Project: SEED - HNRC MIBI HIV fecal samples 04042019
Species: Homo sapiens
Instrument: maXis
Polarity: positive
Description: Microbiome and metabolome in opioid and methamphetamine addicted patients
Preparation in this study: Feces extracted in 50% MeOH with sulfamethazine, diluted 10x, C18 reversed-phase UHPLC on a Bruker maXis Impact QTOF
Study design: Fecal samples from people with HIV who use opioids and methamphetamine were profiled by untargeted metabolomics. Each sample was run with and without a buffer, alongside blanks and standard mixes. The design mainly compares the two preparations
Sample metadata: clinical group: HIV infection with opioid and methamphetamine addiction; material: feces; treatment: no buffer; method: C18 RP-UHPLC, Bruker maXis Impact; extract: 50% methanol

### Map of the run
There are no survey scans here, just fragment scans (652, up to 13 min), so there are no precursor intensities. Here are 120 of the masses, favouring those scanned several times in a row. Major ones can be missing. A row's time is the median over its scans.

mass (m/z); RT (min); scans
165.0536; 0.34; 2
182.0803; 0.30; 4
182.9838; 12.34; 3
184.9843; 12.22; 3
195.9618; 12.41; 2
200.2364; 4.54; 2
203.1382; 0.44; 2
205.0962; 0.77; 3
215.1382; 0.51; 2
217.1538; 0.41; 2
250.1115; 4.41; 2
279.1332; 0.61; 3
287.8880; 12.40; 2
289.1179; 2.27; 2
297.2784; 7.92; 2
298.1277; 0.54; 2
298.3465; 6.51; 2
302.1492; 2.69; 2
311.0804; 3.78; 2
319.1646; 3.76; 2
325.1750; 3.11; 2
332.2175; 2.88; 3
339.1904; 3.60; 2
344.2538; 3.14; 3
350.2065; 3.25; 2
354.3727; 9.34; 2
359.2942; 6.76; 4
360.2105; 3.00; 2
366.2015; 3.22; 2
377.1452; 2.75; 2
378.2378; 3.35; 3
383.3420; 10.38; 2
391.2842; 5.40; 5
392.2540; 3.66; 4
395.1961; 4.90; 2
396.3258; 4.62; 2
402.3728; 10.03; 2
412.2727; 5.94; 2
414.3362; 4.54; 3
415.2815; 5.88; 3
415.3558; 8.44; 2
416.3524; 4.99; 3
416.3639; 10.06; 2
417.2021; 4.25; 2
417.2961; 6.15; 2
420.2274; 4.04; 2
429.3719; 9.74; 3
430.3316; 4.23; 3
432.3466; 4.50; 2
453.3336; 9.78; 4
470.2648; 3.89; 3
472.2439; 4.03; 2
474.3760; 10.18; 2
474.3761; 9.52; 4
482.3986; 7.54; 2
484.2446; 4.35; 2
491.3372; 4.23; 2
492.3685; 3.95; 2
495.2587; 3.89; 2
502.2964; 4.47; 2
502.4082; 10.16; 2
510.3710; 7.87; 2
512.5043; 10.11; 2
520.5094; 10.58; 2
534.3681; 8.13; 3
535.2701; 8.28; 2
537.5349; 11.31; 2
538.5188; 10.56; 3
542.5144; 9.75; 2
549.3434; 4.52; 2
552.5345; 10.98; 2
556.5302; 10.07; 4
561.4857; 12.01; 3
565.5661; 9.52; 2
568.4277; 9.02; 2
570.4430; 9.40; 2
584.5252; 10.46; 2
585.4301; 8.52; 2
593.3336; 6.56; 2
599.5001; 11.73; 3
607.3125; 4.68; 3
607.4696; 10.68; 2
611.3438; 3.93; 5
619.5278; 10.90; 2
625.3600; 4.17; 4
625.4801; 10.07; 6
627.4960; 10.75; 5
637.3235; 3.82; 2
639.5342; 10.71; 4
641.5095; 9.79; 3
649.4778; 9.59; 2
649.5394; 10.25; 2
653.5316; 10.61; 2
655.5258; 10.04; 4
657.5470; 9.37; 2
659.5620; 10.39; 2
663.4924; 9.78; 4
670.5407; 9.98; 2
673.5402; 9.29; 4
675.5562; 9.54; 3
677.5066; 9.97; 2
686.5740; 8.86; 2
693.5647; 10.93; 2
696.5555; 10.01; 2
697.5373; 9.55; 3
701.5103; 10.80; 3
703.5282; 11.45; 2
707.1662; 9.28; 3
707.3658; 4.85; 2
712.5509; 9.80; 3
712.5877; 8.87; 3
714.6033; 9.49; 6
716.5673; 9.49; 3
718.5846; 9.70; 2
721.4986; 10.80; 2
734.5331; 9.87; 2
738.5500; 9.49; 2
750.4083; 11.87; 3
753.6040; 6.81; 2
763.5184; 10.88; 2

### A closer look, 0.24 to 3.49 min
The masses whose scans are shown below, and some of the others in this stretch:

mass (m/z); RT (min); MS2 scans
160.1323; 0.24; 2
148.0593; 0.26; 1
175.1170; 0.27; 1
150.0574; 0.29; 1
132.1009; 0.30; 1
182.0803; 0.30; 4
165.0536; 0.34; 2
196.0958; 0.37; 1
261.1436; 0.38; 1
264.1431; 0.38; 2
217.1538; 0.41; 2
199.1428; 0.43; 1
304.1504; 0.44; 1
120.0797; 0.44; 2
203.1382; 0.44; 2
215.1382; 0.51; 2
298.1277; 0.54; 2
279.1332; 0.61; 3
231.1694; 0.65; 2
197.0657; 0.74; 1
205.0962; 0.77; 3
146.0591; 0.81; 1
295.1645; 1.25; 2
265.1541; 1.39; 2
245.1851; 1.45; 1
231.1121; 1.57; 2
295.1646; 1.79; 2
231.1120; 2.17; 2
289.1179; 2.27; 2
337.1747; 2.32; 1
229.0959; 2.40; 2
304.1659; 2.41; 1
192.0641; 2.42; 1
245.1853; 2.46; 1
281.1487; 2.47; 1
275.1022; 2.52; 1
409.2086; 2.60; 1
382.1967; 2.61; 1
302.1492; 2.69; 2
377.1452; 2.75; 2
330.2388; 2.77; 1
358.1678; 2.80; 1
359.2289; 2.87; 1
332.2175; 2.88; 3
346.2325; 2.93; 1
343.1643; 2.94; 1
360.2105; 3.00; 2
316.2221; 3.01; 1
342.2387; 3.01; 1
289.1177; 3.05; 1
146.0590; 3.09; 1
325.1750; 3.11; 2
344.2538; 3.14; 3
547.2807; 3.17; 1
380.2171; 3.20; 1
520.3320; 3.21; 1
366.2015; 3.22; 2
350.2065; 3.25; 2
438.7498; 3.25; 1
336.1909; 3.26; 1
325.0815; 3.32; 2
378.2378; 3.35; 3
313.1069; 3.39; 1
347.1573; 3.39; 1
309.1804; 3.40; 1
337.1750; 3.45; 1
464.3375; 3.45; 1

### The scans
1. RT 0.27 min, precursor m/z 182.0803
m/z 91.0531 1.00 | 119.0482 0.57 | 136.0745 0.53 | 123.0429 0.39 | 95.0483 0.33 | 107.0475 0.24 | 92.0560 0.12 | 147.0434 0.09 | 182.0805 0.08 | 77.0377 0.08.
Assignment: Putatively Tyrosine (C9H11NO3, [M+H]+): NC(Cc1ccc(O)cc1)C(=O)O. Class: Organic acids and derivatives > Carboxylic acids and derivatives.
Fragment ions: 77.0377: C6H5+ phenyl; 91.0531: C7H7+ benzyl/tropylium; 95.0483: C6H7O+ (*c1ccc(O)cc1); 107.0475: C7H7O+ hydroxybenzyl; 119.0482: C8H7O+; 123.0429: C7H7O2+; 136.0745: C8H10NO+ tyrosine immonium; 182.0805: precursor

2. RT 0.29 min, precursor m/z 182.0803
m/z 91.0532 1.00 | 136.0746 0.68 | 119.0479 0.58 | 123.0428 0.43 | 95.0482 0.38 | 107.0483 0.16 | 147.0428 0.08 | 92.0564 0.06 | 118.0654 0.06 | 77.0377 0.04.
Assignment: C9H11NO3, seen as [M+H]+. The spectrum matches Tyrosine, NC(Cc1ccc(O)cc1)C(=O)O (MSI level 2).
Fragment ions: 77.0377: C6H5+ phenyl; 91.0532: C7H7+ benzyl/tropylium; 95.0482: C6H7O+ (*c1ccc(O)cc1); 107.0483: C7H7O+ hydroxybenzyl; 119.0479: C8H7O+; 123.0428: C7H7O2+; 136.0746: C8H10NO+ tyrosine immonium; 147.0428: C9H7O2+

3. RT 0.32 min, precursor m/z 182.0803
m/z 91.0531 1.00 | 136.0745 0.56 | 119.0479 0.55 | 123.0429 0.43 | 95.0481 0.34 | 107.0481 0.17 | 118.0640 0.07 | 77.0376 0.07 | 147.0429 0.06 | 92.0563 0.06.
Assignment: Putatively Tyrosine (C9H11NO3, [M+H]+): NC(Cc1ccc(O)cc1)C(=O)O.
Fragment ions: 77.0376: C6H5+ phenyl; 91.0531: C7H7+ benzyl/tropylium; 95.0481: C6H7O+ (*c1ccc(O)cc1); 107.0481: C7H7O+ hydroxybenzyl; 118.0640: C8H8N+; 119.0479: C8H7O+; 123.0429: C7H7O2+; 136.0745: C8H10NO+ tyrosine immonium; 147.0429: C9H7O2+

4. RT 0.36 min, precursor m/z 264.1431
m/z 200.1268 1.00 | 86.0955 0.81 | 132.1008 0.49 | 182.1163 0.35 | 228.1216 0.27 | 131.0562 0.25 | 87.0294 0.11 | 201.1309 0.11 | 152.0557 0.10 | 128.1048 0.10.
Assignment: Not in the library, but it fragments like a known compound (CC(C)(C)C(N)C(=O)OCC(=O)C(O)C(O)C(O)CO) offset by -30.0106 = -CH2O. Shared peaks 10, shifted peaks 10. Formula C11H21NO6, [M+H]+. The formula is firmer than the structure.
Fragment ions: 86.0955: C5H12N+; 132.1008: C6H14NO2+; 182.1163: C10H16NO2+; 200.1268: C10H18NO3+; 228.1216: C11H18NO4+

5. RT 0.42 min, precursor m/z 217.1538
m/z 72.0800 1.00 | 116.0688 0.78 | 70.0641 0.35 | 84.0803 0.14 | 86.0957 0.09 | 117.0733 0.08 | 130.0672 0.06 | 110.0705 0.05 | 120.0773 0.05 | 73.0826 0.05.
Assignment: Likely formula C10H20N2O3 ([M+H]+, ion C10H21N2O3+). (p = 0.95). Class: Carboxylic acids and derivatives.
Possible structures for C10H20N2O3 [M+H]+ (probability): Valylvaline, CC(C)C(N)C(=O)NC(C(=O)O)C(C)C (0.16); other (0.84)
Fragment ions: 70.0641: C4H8N+; 72.0800: C4H10N+; 84.0803: C5H10N+; 86.0957: C5H12N+; 116.0688: C5H10NO2+

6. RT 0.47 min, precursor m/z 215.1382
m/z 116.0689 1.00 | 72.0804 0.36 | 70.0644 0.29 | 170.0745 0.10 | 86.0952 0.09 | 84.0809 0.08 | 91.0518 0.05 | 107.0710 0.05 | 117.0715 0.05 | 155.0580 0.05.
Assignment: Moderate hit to Valylproline, CC(C)C(N)C(=O)N1CCCC1C(=O)O; C10H18N2O3 as [M+H]+. The formula is firmer than the structure. (Organic acids and derivatives / Carboxylic acids and derivatives).
Fragment ions: 70.0644: C4H8N+; 72.0804: C4H10N+; 84.0809: C5H10N+; 86.0952: C5H12N+; 116.0689: C5H10NO2+

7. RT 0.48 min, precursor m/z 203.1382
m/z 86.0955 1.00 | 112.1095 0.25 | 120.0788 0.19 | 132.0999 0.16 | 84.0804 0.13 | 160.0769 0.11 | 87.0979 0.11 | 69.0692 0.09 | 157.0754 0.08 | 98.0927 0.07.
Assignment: The ion is C9H19N2O3+. (p = 0.97). Class: Carboxylic acids and derivatives.
Possible structures for C9H18N2O3 [M+H]+ (probability): Leu-ala, CC(C)CC(N)C(=O)NC(C)C(=O)O (0.08); Ala-Ile, CCC(C)C(NC(=O)C(C)N)C(=O)O (0.08); H-Beta-Ala-Leu-OH, CC(C)CC(NC(=O)CCN)C(=O)O (0.05); other (0.79)
Fragment ions: 69.0692: C5H9+; 84.0804: C5H10N+; 86.0955: C5H12N+

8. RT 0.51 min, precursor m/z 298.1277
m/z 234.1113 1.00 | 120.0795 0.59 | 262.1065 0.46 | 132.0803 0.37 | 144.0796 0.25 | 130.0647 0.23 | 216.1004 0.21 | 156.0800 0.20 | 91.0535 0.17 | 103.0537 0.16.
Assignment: Likely formula C14H19NO6 ([M+H]+, ion C14H20NO6+). (p = 0.99). Class: Carboxylic acids and derivatives.
Possible structures for C14H19NO6 [M+H]+ (probability): O=C(O)C(Cc1ccccc1)NCC1(O)OCC(O)C1O (0.28); O=CC(NC(Cc1ccccc1)C(=O)O)C(O)C(O)CO (in silico) (0.05); O=C(O)C(Cc1ccccc1)N=CC(O)C(O)C(O)CO (in silico) (0.03); other (0.64)
Fragment ions: 91.0535: C7H7+; 103.0537: C8H7+; 120.0795: C8H10N+; 130.0647: C9H8N+; 132.0803: C9H10N+; 144.0796: C10H10N+; 156.0800: C11H10N+; 216.1004: C13H14NO2+; 234.1113: C13H16NO3+; 262.1065: C14H16NO4+

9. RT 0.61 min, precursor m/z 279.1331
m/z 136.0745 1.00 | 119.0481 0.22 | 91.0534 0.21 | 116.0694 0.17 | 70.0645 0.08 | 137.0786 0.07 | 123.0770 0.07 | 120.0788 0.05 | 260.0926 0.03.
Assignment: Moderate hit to tyrosyl-proline, NC(Cc1ccc(O)cc1)C(=O)N1CCCC1C(=O)O; C14H18N2O4 as [M+H]+. The formula is firmer than the structure.
Fragment ions: 70.0645: C4H8N+; 91.0534: C7H7+; 116.0694: C5H10NO2+; 119.0481: C8H7O+; 136.0745: C8H10NO+

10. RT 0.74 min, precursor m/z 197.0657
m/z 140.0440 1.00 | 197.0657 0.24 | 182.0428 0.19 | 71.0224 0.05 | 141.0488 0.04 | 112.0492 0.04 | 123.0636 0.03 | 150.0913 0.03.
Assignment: [M+H]+ of C7H8N4O3; best candidate, uncertain: 1,7-dimethyluric acid, Cn1c(=O)[nH]c2[nH]c(=O)n(C)c2c1=O. (p = 0.58). Class: Imidazopyrimidines.
Possible structures for C7H8N4O3 [M+H]+ (probability): 1,7-dimethyluric acid, Cn1c(=O)[nH]c2[nH]c(=O)n(C)c2c1=O (0.58); 6,8-dihydroxy-3,7-dimethylpurin-2-one, Cn1c(=O)[nH]c(=O)c2c1[nH]c(=O)n2C (0.03); other (0.39)
Fragment ions: 140.0440: C5H6N3O2+; 182.0428: C6H6N4O3+•; 197.0657: precursor

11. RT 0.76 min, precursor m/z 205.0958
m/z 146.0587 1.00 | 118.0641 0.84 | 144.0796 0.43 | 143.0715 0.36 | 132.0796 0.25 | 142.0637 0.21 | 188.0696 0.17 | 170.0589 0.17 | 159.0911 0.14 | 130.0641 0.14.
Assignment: Level 2: Tryptophan | C11H12N2O2 | [M+H]+ | NC(Cc1c[nH]c2ccccc12)C(=O)O. Compound class: Organoheterocyclic compounds > Indoles and derivatives.
Fragment ions: 118.0641: C8H8N+ (*c1c[nH]c2ccccc12); 130.0641: C9H8N+ indolylmethyl (quinolinium); 132.0796: C9H10N+ (*Cc1c[nH]c2ccccc12); 142.0637: C10H8N+; 143.0715: C10H9N+•; 144.0796: C10H10N+; 146.0587: C9H8NO+; 159.0911: C10H11N2+ tryptophan immonium; 170.0589: C11H8NO+; 188.0696: C11H10NO2+

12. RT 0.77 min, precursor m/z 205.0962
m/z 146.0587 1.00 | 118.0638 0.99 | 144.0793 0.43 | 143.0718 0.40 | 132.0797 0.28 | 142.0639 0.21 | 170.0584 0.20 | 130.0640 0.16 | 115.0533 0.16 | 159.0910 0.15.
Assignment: Tryptophan, C11H12N2O2, [M+H]+, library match (level 2). SMILES NC(Cc1c[nH]c2ccccc12)C(=O)O.
Fragment ions: 115.0533: C9H7+; 118.0638: C8H8N+ (*c1c[nH]c2ccccc12); 130.0640: C9H8N+ indolylmethyl (quinolinium); 132.0797: C9H10N+ (*Cc1c[nH]c2ccccc12); 142.0639: C10H8N+; 143.0718: C10H9N+•; 144.0793: C10H10N+; 146.0587: C9H8NO+; 159.0910: C10H11N2+ tryptophan immonium; 170.0584: C11H8NO+

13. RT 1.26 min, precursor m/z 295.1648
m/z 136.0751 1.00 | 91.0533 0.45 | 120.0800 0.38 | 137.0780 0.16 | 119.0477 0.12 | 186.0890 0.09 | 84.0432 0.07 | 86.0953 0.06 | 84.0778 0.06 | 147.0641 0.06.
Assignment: C15H22N2O4, [M+H]+: H-Tyr-Leu-OH or an isomer (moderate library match). CC(C)CC(NC(=O)C(N)Cc1ccc(O)cc1)C(=O)O Ambiguous: H-Tyr-Ile-OH (CCC(C)C(NC(=O)C(N)Cc1ccc(O)cc1)C(=O)O) fits too. Belongs to Organic acids and derivatives > Carboxylic acids and derivatives.
Fragment ions: 84.0432: C4H6NO+; 86.0953: C5H12N+; 91.0533: C7H7+; 119.0477: C8H7O+; 120.0800: C8H10N+; 136.0751: C8H10NO+

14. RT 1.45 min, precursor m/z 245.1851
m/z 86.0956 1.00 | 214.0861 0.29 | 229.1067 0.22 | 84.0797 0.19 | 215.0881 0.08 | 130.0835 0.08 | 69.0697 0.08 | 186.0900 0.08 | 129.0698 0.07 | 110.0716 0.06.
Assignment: Likely formula C12H24N2O3 ([M+H]+, ion C12H25N2O3+). (p = 0.96). Class: Carboxylic acids and derivatives.
Fragment ions: 69.0697: C5H9+; 84.0797: C5H10N+; 86.0956: C5H12N+; 129.0698: C10H9+

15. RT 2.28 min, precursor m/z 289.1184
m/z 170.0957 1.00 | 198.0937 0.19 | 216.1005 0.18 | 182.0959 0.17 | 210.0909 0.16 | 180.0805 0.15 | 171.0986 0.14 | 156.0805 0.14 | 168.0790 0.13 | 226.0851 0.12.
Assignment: Likely formula C15H16N2O4 ([M+H]+, ion C15H17N2O4+). (p = 0.96).
Possible structures for C15H16N2O4 [M+H]+ (probability): O=C(O)CCC1NC(C(=O)O)Cc2c1[nH]c1ccccc21 (0.49); O=C(O)CCC1(C(=O)O)NCCc2c1[nH]c1ccccc21 (0.09); other (0.42)
Fragment ions: 156.0805: C11H10N+; 168.0790: C12H10N+; 170.0957: C12H12N+; 182.0959: C13H12N+; 210.0909: C14H12NO+; 216.1005: C13H14NO2+; 226.0851: C14H12NO2+

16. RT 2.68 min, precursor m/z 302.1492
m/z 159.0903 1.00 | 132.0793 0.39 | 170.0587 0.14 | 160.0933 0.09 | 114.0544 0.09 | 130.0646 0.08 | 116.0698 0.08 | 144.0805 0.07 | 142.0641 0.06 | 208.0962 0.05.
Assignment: Likely trp-pro, NC(Cc1c[nH]c2ccccc12)C(=O)N1CCCC1C(=O)O or a close isomer (C16H19N3O3, [M+H]+). (p = 0.82).
Fragment ions: 114.0544: C5H8NO2+; 116.0698: C5H10NO2+; 130.0646: C9H8N+; 132.0793: C9H10N+; 142.0641: C10H8N+; 144.0805: C10H10N+; 159.0903: C10H11N2+; 170.0587: C11H8NO+; 208.0962: C11H14NO3+

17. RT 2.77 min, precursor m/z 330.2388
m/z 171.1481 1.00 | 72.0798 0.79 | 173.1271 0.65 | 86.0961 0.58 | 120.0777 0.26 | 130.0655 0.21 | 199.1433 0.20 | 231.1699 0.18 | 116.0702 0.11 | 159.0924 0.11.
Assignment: Likely formula C16H31N3O4 ([M+H]+, ion C16H32N3O4+). (p = 0.96).
Fragment ions: 72.0798: C4H10N+; 86.0961: C5H12N+; 116.0702: C5H10NO2+; 171.1481: C9H19N2O+; 173.1271: C8H17N2O2+; 199.1433: C10H19N2O2+

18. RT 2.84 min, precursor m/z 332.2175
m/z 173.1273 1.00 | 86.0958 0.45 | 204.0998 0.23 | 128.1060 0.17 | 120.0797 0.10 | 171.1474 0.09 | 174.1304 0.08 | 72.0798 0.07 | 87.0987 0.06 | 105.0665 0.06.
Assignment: Likely formula C15H29N3O5 ([M+H]+, ion C15H30N3O5+). (p = 0.78). Class: Carboxylic acids and derivatives.
Possible structures for C15H29N3O5 [M+H]+ (probability): Ser-Ile-Ile, CCC(C)C(NC(=O)C(NC(=O)C(N)CO)C(C)CC)C(=O)O (0.16); Ser-Leu-Leu, CC(C)CC(NC(=O)C(CC(C)C)NC(=O)C(N)CO)C(=O)O (0.15); Ser-Ile-Leu, CCC(C)C(NC(=O)C(N)CO)C(=O)NC(CC(C)C)C(=O)O (0.08); Thr-Val-Ile, CCC(C)C(NC(=O)C(NC(=O)C(N)C(C)O)C(C)C)C(=O)O (0.06); Ser-Leu-Ile, CCC(C)C(NC(=O)C(CC(C)C)NC(=O)C(N)CO)C(=O)O (0.06); other (0.49)
Fragment ions: 72.0798: C4H10N+; 86.0958: C5H12N+; 120.0797: C8H10N+; 128.1060: C7H14NO+; 171.1474: C9H19N2O+; 173.1273: C8H17N2O2+; 204.0998: C12H14NO2+

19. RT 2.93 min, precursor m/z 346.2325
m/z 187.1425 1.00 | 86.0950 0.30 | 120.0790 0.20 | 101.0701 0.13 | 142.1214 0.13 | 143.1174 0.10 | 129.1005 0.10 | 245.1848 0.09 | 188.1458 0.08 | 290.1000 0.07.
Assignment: Likely formula C16H31N3O5 ([M+H]+, ion C16H32N3O5+). (p = 0.92). Class: Polypeptides.
Possible structures for C16H31N3O5 [M+H]+ (probability): Thr-Ile-Leu, CCC(C)C(NC(=O)C(N)C(C)O)C(=O)NC(CC(C)C)C(=O)O (0.10); Thr-Ile-Ile, CCC(C)C(NC(=O)C(NC(=O)C(N)C(C)O)C(C)CC)C(=O)O (0.08); Thr-Leu-Ile, CCC(C)C(NC(=O)C(CC(C)C)NC(=O)C(N)C(C)O)C(=O)O (0.05); Thr-Leu-Leu, CC(C)CC(NC(=O)C(CC(C)C)NC(=O)C(N)C(C)O)C(=O)O (0.04); other (0.73)
Fragment ions: 86.0950: C5H12N+; 101.0701: C4H9N2O+; 120.0790: C8H10N+; 129.1005: C6H13N2O+; 142.1214: C8H16NO+; 143.1174: C7H15N2O+; 187.1425: C9H19N2O2+; 245.1848: C12H25N2O3+

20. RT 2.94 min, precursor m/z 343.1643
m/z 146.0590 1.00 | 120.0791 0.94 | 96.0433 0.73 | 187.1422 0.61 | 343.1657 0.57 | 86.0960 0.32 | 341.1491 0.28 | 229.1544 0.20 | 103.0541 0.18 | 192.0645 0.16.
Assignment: Low-mass fragments fit 120.0791 C8H10N+, 103.0541 C8H7+, 86.0960 C5H12N+.

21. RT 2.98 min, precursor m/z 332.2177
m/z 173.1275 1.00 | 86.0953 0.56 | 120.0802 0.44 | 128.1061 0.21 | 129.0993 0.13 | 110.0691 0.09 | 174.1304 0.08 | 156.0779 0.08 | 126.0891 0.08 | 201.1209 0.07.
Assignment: Likely formula C15H29N3O5 ([M+H]+, ion C15H30N3O5+). A better scan would help confirm this. (p = 0.73).
Possible structures for C15H29N3O5 [M+H]+ (probability): Ser-Ile-Ile, CCC(C)C(NC(=O)C(NC(=O)C(N)CO)C(C)CC)C(=O)O (0.13); Ser-Leu-Leu, CC(C)CC(NC(=O)C(CC(C)C)NC(=O)C(N)CO)C(=O)O (0.12); Ser-Ile-Leu, CCC(C)C(NC(=O)C(N)CO)C(=O)NC(CC(C)C)C(=O)O (0.06); Thr-Val-Ile, CCC(C)C(NC(=O)C(NC(=O)C(N)C(C)O)C(C)C)C(=O)O (0.05); Ser-Leu-Ile, CCC(C)C(NC(=O)C(CC(C)C)NC(=O)C(N)CO)C(=O)O (0.05); other (0.59)
Fragment ions: 86.0953: C5H12N+; 120.0802: C8H10N+; 128.1061: C7H14NO+; 173.1275: C8H17N2O2+; 201.1209: C9H17N2O3+

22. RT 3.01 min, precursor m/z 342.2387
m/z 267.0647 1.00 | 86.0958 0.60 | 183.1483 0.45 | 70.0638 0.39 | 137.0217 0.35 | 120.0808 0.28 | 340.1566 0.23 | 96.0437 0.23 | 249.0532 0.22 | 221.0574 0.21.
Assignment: Tentative composition C17H32N3O4+. (p = 0.52).
Possible structures for C17H31N3O4 [M+H]+ (probability): Leu-Pro-Ile, CCC(C)C(NC(=O)C1CCCN1C(=O)C(N)CC(C)C)C(=O)O (0.07); diprotin A, CCC(C)C(N)C(=O)N1CCCC1C(=O)NC(C(=O)O)C(C)CC (0.06); Pro-Ile-Ile, CCC(C)C(NC(=O)C(NC(=O)C1CCCN1)C(C)CC)C(=O)O (0.04); other (0.83)
Fragment ions: 70.0638: C4H8N+; 86.0958: C5H12N+; 96.0437: C5H6NO+; 120.0808: C8H10N+; 137.0217: C7H5O3+; 183.1483: C10H19N2O+

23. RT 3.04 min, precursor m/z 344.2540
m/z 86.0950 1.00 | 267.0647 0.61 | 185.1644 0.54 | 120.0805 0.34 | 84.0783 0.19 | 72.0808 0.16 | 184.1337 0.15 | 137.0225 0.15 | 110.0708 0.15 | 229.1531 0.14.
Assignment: Tentative composition C17H34N3O4+. (p = 0.59).
Possible structures for C17H33N3O4 [M+H]+ (probability): Leu-Val-Ile, CCC(C)C(NC(=O)C(NC(=O)C(N)CC(C)C)C(C)C)C(=O)O (0.08); Val-Ile-Leu, CCC(C)C(NC(=O)C(N)C(C)C)C(=O)NC(CC(C)C)C(=O)O (0.06); Val-Ile-Ile, CCC(C)C(NC(=O)C(NC(=O)C(N)C(C)C)C(C)CC)C(=O)O (0.04); Ile-Val-Ile, CCC(C)C(N)C(=O)NC(C(=O)NC(C(=O)O)C(C)CC)C(C)C (0.04); other (0.78)
Fragment ions: 72.0808: C4H10N+; 86.0950: C5H12N+; 110.0708: C5H8N3+; 120.0805: C8H10N+; 137.0225: C7H5O3+; 185.1644: C10H21N2O+; 229.1531: C11H21N2O3+

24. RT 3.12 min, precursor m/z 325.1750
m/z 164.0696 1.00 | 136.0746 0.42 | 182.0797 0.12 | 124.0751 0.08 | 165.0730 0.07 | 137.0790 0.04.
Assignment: Tentative composition C16H25N2O5+. The call may need more than this one scan. (p = 0.72).
Fragment ions: 124.0751: C7H10NO+; 136.0746: C8H10NO+; 164.0696: C9H10NO2+; 182.0797: C9H12NO3+

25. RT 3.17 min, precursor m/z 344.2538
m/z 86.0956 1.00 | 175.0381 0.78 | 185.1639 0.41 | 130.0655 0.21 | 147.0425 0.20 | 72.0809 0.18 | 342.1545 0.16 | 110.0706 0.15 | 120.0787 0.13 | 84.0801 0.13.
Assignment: Tentative composition C17H34N3O4+. (p = 0.56).
Possible structures for C17H33N3O4 [M+H]+ (probability): Val-Ile-Leu, CCC(C)C(NC(=O)C(N)C(C)C)C(=O)NC(CC(C)C)C(=O)O (0.07); Ile-Val-Leu, CCC(C)C(N)C(=O)NC(C(=O)NC(CC(C)C)C(=O)O)C(C)C (0.06); Ile-Ile-Val, CCC(C)C(N)C(=O)NC(C(=O)NC(C(=O)O)C(C)C)C(C)CC (0.03); other (0.84)
Fragment ions: 72.0809: C4H10N+; 84.0801: C5H10N+; 86.0956: C5H12N+; 110.0706: C5H8N3+; 147.0425: C9H7O2+; 175.0381: C10H7O3+; 185.1639: C10H21N2O+

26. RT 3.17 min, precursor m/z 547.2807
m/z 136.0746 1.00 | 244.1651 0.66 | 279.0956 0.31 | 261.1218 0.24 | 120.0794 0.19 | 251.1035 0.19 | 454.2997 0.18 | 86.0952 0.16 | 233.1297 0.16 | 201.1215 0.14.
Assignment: Low-mass fragments fit 120.0794 C8H10N+, 86.0952 C5H12N+.

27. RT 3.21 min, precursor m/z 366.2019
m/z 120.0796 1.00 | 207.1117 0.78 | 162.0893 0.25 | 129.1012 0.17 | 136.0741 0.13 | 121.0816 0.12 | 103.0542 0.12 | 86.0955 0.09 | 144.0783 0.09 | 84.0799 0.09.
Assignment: Likely formula C18H27N3O5 ([M+H]+, ion C18H28N3O5+). (p = 0.94).
Possible structures for C18H27N3O5 [M+H]+ (probability): Ser-Phe-Leu, CC(C)CC(NC(=O)C(Cc1ccccc1)NC(=O)C(N)CO)C(=O)O (0.23); Ser-Phe-Ile, CCC(C)C(NC(=O)C(Cc1ccccc1)NC(=O)C(N)CO)C(=O)O (0.15); other (0.62)
Fragment ions: 84.0799: C5H10N+; 86.0955: C5H12N+; 103.0542: C8H7+; 120.0796: C8H10N+; 129.1012: C6H13N2O+; 136.0741: C8H10NO+; 162.0893: C10H12NO+; 207.1117: C11H15N2O2+

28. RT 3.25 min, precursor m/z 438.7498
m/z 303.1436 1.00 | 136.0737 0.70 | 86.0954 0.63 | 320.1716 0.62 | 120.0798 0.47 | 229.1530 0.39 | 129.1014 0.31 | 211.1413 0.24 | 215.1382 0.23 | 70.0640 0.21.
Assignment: Low-mass fragments fit 129.1014 C6H13N2O+, 120.0798 C8H10N+, 86.0954 C5H12N+, 70.0640 C4H8N+.

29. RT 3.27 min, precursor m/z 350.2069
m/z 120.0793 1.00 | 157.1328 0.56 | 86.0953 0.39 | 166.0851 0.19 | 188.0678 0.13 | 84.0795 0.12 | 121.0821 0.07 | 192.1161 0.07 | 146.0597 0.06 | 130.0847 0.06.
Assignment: Tentatively Ala-Leu-Phe, CC(C)CC(NC(=O)C(C)N)C(=O)NC(Cc1ccccc1)C(=O)O or a related isomer (C18H27N3O4, [M+H]+). (p = 0.52).
Possible structures for C18H27N3O4 [M+H]+ (probability): Ala-Leu-Phe, CC(C)CC(NC(=O)C(C)N)C(=O)NC(Cc1ccccc1)C(=O)O (0.40); Ala-Ile-Phe, CCC(C)C(NC(=O)C(C)N)C(=O)NC(Cc1ccccc1)C(=O)O (0.04); Ala-Phe-Leu, CC(C)CC(NC(=O)C(Cc1ccccc1)NC(=O)C(C)N)C(=O)O (0.03); other (0.53)
Fragment ions: 84.0795: C5H10N+; 86.0953: C5H12N+; 120.0793: C8H10N+; 130.0847: C6H12NO2+; 146.0597: C9H8NO+; 157.1328: C8H17N2O+; 166.0851: C9H12NO2+

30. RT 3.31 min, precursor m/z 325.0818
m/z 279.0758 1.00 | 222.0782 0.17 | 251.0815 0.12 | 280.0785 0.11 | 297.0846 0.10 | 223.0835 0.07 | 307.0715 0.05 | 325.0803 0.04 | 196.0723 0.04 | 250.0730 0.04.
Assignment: Likely formula C17H12N2O5 ([M+H]+, ion C17H13N2O5+). (p = 0.96).
Possible structures for C17H12N2O5 [M+H]+ (probability): O=C(O)c1cc2c([nH]c3ccc(O)cc32)c(-c2ccc(CO)o2)n1 (in silico) (0.12); other (0.88)
Fragment ions: 222.0782: C14H10N2O+•; 279.0758: C16H11N2O3+; 297.0846: C16H13N2O4+; 325.0803: precursor

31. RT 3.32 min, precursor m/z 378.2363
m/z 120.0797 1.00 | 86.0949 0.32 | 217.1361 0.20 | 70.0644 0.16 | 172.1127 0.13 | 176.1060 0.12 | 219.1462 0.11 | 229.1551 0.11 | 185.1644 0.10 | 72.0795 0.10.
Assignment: Likely formula C20H31N3O4 ([M+H]+, ion C20H32N3O4+). A better scan would help confirm this. (p = 0.88).
Possible structures for C20H31N3O4 [M+H]+ (probability): Val-Leu-Phe, CC(C)CC(NC(=O)C(N)C(C)C)C(=O)NC(Cc1ccccc1)C(=O)O (0.15); Val-Ile-Phe, CCC(C)C(NC(=O)C(N)C(C)C)C(=O)NC(Cc1ccccc1)C(=O)O (0.06); other (0.79)
Fragment ions: 70.0644: C4H8N+; 72.0795: C4H10N+; 86.0949: C5H12N+; 120.0797: C8H10N+; 176.1060: C11H14NO+; 185.1644: C10H21N2O+; 229.1551: C14H19N3+•

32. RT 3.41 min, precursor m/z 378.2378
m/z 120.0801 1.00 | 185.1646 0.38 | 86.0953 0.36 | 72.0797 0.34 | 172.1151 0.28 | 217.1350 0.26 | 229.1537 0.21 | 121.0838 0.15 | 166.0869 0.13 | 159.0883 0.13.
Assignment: Likely formula C20H31N3O4 ([M+H]+, ion C20H32N3O4+). (p = 0.75).
Possible structures for C20H31N3O4 [M+H]+ (probability): Val-Leu-Phe, CC(C)CC(NC(=O)C(N)C(C)C)C(=O)NC(Cc1ccccc1)C(=O)O (0.15); Leu-Val-Phe, CC(C)CC(N)C(=O)NC(C(=O)NC(Cc1ccccc1)C(=O)O)C(C)C (0.13); Val-Ile-Phe, CCC(C)C(NC(=O)C(N)C(C)C)C(=O)NC(Cc1ccccc1)C(=O)O (0.07); Ile-Val-Phe, CCC(C)C(N)C(=O)NC(C(=O)NC(Cc1ccccc1)C(=O)O)C(C)C (0.06); other (0.59)
Fragment ions: 72.0797: C4H10N+; 86.0953: C5H12N+; 120.0801: C8H10N+; 229.1537: C11H21N2O3+

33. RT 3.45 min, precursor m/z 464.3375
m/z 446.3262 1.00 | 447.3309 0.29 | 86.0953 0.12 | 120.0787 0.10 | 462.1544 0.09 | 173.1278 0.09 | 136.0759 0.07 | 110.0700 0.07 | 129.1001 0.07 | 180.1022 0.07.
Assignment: Tentative composition C27H46NO5+.

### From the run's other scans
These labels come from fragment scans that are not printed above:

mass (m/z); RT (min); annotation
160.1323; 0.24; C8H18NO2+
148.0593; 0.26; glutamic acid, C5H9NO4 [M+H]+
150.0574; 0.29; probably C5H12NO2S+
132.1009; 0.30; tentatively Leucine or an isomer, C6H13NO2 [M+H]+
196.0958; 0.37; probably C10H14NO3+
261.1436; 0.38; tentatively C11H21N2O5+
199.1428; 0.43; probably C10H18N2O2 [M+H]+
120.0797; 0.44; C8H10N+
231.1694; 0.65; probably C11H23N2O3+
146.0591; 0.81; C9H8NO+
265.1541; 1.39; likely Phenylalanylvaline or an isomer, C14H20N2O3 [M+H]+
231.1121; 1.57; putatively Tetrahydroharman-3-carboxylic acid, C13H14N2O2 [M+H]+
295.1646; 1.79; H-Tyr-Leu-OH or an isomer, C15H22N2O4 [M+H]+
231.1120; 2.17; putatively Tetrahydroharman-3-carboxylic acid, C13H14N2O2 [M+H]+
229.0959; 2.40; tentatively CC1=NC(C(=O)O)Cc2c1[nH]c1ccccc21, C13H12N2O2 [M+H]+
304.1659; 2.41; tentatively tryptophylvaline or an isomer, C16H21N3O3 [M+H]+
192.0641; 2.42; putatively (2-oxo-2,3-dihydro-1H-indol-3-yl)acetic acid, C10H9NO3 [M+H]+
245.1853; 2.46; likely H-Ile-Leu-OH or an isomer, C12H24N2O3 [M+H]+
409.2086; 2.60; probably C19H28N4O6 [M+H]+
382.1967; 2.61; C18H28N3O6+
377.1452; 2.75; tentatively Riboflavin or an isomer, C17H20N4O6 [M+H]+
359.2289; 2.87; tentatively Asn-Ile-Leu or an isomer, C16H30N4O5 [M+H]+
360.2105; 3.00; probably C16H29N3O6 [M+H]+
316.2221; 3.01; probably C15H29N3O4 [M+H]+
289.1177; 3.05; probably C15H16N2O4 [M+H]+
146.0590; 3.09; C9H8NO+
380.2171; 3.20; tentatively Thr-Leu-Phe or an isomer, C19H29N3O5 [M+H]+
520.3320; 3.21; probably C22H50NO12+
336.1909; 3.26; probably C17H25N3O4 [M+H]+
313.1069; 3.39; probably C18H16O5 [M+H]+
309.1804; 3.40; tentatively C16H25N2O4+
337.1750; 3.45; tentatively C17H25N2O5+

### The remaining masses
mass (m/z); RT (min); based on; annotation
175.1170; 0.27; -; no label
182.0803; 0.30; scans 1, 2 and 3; putatively Tyrosine, C9H11NO3 [M+H]+
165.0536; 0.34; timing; probably [M+H-NH3]+ of the molecule that gives 182.0803 (putatively Tyrosine)
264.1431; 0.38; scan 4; probably C11H21NO6 [M+H]+
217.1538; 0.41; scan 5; probably C10H20N2O3 [M+H]+
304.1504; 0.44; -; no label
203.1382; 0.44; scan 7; C9H19N2O3+
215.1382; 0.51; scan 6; tentatively Valylproline or an isomer, C10H18N2O3 [M+H]+
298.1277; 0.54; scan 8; probably C14H19NO6 [M+H]+
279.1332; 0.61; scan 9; tentatively tyrosyl-proline or an isomer, C14H18N2O4 [M+H]+
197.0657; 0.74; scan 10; tentatively 1,7-dimethyluric acid, C7H8N4O3 [M+H]+
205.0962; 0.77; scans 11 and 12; putatively Tryptophan, C11H12N2O2 [M+H]+
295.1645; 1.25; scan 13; tentatively H-Tyr-Leu-OH or an isomer, C15H22N2O4 [M+H]+
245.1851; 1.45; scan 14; probably C12H24N2O3 [M+H]+
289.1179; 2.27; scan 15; probably C15H16N2O4 [M+H]+
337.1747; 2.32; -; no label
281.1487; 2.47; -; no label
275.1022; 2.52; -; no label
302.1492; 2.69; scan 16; likely trp-pro or an isomer, C16H19N3O3 [M+H]+
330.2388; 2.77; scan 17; probably C16H31N3O4 [M+H]+
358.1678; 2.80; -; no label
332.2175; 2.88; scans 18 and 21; probably C15H29N3O5 [M+H]+
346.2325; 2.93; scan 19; probably C16H31N3O5 [M+H]+
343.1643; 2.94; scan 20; no label
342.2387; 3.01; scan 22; tentatively C17H32N3O4+
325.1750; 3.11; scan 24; tentatively C16H25N2O5+
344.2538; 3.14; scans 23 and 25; tentatively C17H34N3O4+
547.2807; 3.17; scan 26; no label
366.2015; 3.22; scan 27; probably C18H27N3O5 [M+H]+
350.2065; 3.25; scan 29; tentatively Ala-Leu-Phe or an isomer, C18H27N3O4 [M+H]+
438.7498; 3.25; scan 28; no label
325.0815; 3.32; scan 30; probably C17H12N2O5 [M+H]+
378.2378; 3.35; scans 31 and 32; probably C20H31N3O4 [M+H]+
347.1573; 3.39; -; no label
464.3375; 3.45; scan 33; tentatively C27H46NO5+

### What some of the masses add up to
- At 0.30 min, 2 masses probably come from one molecule, putatively Tyrosine (C9H11NO3): 182.0803 [M+H]+ and 165.0536 [M+H-NH3]+.